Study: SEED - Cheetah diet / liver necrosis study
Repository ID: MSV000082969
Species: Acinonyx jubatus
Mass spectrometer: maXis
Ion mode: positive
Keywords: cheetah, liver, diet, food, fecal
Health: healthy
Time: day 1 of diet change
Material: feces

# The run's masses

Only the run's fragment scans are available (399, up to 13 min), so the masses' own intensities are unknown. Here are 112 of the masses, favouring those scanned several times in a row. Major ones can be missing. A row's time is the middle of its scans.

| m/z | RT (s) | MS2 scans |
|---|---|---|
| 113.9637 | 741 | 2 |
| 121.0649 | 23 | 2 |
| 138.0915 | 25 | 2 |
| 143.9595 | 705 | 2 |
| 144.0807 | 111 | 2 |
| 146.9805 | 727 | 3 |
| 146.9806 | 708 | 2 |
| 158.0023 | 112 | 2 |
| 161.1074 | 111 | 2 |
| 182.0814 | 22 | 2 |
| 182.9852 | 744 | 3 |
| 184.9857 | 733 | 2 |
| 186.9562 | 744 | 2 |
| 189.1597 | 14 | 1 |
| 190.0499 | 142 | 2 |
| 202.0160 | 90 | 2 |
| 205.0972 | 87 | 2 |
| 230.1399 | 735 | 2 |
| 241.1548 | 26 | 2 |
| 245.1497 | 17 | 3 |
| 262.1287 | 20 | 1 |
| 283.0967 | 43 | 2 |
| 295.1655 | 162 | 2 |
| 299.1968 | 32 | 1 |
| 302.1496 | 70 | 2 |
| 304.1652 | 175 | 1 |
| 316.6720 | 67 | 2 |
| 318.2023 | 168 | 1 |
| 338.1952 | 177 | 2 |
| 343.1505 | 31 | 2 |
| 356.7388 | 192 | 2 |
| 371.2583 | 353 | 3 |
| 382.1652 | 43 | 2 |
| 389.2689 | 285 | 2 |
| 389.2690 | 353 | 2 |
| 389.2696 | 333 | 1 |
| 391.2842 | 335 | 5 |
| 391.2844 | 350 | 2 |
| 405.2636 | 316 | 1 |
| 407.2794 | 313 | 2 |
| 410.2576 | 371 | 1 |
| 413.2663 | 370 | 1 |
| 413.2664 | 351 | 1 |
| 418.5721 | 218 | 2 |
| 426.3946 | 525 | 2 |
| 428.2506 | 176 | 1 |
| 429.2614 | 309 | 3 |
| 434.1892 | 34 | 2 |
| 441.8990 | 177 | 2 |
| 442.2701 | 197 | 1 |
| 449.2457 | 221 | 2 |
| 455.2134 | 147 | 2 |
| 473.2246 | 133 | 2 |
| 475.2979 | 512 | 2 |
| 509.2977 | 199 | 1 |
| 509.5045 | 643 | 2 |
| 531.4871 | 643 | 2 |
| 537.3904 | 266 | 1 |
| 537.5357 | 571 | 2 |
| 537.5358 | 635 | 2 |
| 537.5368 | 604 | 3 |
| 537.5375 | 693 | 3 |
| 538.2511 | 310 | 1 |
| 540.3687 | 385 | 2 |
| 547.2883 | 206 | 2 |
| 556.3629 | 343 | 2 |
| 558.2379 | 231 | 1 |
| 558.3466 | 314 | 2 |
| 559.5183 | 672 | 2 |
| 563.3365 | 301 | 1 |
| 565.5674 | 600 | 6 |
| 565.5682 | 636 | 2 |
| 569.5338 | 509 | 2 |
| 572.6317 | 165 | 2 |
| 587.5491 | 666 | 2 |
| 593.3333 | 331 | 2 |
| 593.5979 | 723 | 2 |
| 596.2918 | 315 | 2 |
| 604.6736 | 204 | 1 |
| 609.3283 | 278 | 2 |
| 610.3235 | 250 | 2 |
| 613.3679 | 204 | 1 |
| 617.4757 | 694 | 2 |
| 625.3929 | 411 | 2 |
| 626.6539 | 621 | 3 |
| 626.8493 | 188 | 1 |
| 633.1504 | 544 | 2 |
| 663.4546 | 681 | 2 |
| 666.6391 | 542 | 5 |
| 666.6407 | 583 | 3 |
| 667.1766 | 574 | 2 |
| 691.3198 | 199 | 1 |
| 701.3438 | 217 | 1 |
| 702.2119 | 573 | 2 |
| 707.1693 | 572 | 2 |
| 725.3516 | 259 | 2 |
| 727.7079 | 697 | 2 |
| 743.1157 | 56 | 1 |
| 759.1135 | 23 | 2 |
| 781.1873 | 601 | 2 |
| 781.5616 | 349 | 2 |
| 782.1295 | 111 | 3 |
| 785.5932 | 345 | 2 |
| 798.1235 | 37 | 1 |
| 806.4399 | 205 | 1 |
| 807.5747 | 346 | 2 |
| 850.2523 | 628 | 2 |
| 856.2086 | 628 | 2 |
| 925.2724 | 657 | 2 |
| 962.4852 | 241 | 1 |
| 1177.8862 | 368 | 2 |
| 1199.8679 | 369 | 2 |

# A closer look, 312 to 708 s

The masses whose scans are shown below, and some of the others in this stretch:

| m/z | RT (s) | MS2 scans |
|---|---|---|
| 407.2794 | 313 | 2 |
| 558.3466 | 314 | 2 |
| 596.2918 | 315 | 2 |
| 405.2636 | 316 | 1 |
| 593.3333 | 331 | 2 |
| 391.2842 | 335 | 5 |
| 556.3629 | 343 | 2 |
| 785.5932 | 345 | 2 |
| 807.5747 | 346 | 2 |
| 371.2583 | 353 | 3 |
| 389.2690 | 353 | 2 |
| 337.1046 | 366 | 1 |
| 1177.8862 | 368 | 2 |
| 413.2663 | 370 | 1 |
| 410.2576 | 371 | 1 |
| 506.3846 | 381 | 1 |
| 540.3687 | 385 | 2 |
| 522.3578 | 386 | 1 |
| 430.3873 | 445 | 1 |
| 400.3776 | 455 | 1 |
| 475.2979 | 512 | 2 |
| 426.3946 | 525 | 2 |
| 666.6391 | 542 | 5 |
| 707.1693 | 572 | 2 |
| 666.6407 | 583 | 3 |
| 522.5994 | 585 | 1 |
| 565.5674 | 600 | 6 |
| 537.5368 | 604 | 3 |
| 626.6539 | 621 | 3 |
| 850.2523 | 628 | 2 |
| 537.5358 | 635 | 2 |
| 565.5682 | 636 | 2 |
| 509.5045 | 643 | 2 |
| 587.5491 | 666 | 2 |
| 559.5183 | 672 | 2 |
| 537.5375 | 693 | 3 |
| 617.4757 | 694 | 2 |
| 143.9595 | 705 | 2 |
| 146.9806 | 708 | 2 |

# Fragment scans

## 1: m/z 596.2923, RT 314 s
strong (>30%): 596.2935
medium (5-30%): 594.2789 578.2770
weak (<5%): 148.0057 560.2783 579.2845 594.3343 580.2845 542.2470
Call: Tentative composition C26H46NO14+. This scan alone may not settle the call.

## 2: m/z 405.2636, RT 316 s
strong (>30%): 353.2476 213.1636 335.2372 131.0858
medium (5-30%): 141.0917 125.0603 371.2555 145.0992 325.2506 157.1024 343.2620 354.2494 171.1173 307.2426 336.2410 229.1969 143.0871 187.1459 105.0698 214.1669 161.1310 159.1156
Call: Ion formula C24H37O5+; adduct and structure open.

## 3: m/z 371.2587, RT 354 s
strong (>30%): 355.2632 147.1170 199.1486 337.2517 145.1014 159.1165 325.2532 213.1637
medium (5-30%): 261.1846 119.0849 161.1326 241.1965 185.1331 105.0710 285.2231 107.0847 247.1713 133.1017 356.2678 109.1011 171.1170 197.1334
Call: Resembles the [M+H-H2O]+ spectrum of a known compound (CC(C=CC(=O)O)C1CCC2C3C(O)CC4CC(O)CCC4(C)C3CCC12C, m/z 373.2737); the precursor differs by -H2. Ion formula C24H35O3+. The scaffold is a hypothesis.
Annotated peaks:
- 107.0847 C8H11+
- 109.1011 C8H13+
- 119.0849 C9H11+
- 133.1017 C10H13+
- 145.1014 C11H13+
- 147.1170 C11H15+
- 159.1165 C12H15+
- 161.1326 C12H17+
- 171.1170 C13H15+
- 185.1331 C14H17+
- 197.1334 C15H17+
- 199.1486 C15H19+
- 213.1637 C16H21+
- 261.1846 C17H25O2+

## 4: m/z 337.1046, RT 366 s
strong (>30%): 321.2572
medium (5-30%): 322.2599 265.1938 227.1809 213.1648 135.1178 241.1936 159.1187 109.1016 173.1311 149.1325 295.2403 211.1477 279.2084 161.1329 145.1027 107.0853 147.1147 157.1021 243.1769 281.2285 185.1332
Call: By mass alone: 149.1325 C11H17+, 109.1016 C8H13+, 107.0853 C8H11+.

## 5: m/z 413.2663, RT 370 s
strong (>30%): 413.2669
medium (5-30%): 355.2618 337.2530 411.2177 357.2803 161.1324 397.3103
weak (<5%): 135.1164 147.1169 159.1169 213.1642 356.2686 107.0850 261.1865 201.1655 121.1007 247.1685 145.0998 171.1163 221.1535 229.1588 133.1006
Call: C24H38NaO4+; most likely C24H38O4 as [M+Na]+. No structure assigned. Estimated probability 0.93. Class: Steroids and steroid derivatives.
Annotated peaks:
- 107.0850 C8H11+
- 121.1007 C9H13+
- 133.1006 C10H13+
- 135.1164 C10H15+
- 147.1169 C11H15+
- 159.1169 C12H15+
- 161.1324 C12H17+
- 171.1163 C13H15+
- 213.1642 C16H21+
- 221.1535 C14H21O2+
- 229.1588 C16H21O+
- 247.1685 C16H23O2+
- 337.2530 C24H33O+
- 355.2618 C22H36NaO2+ (loss of C2H2O2)
- 356.2686 C22H37NaO2+•
- 413.2669 C24H38NaO4+ (precursor)

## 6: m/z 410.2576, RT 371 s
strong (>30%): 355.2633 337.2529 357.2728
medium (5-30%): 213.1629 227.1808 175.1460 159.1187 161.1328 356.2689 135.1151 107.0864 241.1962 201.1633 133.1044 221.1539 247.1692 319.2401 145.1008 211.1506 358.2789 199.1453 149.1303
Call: By mass alone: 161.1328 C12H17+, 145.1008 C11H13+.

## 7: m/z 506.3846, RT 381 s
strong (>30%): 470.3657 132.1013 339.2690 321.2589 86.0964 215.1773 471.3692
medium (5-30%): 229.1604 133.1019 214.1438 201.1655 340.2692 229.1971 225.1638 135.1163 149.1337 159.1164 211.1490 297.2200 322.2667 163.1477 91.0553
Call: Ion formula C30H52NO5+; adduct and structure open.

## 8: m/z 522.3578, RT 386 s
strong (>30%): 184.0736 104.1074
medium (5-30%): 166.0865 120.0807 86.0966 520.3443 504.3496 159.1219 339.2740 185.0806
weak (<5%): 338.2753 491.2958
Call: Tentative composition C26H53NO7P+. This scan alone may not settle the call. Estimated probability 0.70.
Annotated peaks:
- 86.0966 C5H12N+
- 104.1074 C5H14NO+
- 120.0807 C8H10N+
- 166.0865 C9H12NO2+
- 184.0736 C5H15NO4P+
- 185.0806 C9H13O4+

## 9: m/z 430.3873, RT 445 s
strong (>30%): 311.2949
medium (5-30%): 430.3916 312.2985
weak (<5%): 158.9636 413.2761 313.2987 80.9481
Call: Tentatively bis(2-hydroxyethyl)-methyl-(2-octadecanoyloxyethyl)azanium, CCCCCCCCCCCCCCCCCC(=O)OCC[N+](C)(CCO)CCO or a related isomer (C25H52NO4, [M]+). Estimated probability 0.62.
Annotated peaks:
- 311.2949 C20H39O2+
- 430.3916 C25H52NO4+ (precursor)

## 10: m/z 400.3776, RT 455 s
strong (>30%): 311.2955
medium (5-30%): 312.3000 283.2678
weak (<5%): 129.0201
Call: Tentative composition C24H50NO3+. Estimated probability 0.86.
Chance of each structure for C24H50NO3 [M]+:
- 2-hydroxyethyl-dimethyl-(2-octadecanoyloxyethyl)azanium, CCCCCCCCCCCCCCCCCC(=O)OCC[N+](C)(C)CCO, p=45%
- other, p=55%
Annotated peaks:
- 311.2955 C20H39O2+ (loss of C4H11NO)

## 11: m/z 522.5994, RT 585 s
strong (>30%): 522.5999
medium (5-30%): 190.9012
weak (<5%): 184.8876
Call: Tentative composition C36H76N+. This scan alone may not settle the call.

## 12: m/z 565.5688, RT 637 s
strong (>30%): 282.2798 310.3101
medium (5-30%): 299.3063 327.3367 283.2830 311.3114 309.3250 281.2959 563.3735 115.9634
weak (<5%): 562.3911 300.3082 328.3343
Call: Likely N-[2-(hexadecanoylamino)ethyl]octadecanamide, CCCCCCCCCCCCCCCCCC(=O)NCCNC(=O)CCCCCCCCCCCCCCC or a close isomer (C36H72N2O2, [M+H]+). Estimated probability 0.73. Class: Fatty Acyls.
Annotated peaks:
- 281.2959 C18H37N2+
- 282.2798 C18H36NO+
- 299.3063 C18H39N2O+
- 310.3101 C20H40NO+
- 327.3367 C20H43N2O+

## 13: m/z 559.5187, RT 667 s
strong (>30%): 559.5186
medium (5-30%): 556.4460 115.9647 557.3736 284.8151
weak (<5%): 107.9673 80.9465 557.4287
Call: Ion formula C34H68N2NaO2+; adduct and structure open. This ion alone may not settle the call.

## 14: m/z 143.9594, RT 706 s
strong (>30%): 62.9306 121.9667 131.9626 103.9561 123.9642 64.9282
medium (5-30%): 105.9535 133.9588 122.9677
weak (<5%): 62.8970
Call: Reads as inorganic or metal-containing ion. Estimated probability 0.80.

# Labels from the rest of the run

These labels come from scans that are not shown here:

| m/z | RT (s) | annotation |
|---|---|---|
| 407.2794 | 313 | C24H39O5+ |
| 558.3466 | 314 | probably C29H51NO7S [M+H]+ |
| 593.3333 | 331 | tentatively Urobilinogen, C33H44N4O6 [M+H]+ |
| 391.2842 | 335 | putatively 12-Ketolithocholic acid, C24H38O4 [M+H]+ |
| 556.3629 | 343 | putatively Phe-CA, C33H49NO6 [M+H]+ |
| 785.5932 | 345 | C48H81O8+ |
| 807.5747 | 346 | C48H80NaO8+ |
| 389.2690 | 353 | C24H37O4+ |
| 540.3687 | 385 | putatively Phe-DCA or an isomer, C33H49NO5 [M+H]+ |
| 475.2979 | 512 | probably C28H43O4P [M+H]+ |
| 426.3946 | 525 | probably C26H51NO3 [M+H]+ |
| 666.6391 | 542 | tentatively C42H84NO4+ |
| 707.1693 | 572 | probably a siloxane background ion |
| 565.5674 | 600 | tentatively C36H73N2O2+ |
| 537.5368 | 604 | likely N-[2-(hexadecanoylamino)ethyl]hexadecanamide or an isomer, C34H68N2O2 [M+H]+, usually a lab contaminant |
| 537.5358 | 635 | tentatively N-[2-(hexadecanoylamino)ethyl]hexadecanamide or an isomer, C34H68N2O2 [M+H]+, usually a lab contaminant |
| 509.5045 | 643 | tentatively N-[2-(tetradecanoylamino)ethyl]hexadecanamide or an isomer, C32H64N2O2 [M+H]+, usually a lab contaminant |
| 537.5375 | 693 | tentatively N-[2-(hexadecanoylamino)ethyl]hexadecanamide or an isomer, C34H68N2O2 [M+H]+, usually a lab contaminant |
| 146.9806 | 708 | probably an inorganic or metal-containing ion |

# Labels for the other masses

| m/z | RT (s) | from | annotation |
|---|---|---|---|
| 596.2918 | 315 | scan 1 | tentatively C26H46NO14+ |
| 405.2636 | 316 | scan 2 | probably C24H37O5+ |
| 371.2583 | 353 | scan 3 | C24H35O3+ |
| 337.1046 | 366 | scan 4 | not assigned |
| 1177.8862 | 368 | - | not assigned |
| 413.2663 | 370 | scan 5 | probably C24H38O4 [M+Na]+ |
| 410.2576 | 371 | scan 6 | not assigned |
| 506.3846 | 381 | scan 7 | probably C30H52NO5+ |
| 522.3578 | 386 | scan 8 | tentatively C26H53NO7P+ |
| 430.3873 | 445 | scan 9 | tentatively bis(2-hydroxyethyl)-methyl-(2-octadecanoyloxyethyl)azanium or an isomer, C25H52NO4 [M]+, usually a lab contaminant |
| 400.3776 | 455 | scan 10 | tentatively C24H50NO3+ |
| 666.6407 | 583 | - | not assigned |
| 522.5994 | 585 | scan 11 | tentatively C36H76N+ |
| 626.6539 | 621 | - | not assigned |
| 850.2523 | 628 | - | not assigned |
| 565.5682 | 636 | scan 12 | likely N-[2-(hexadecanoylamino)ethyl]octadecanamide or an isomer, C36H72N2O2 [M+H]+, usually a lab contaminant |
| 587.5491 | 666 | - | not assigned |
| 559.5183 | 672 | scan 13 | probably C34H68N2NaO2+ |
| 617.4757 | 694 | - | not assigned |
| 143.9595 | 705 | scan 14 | probably an inorganic or metal-containing ion |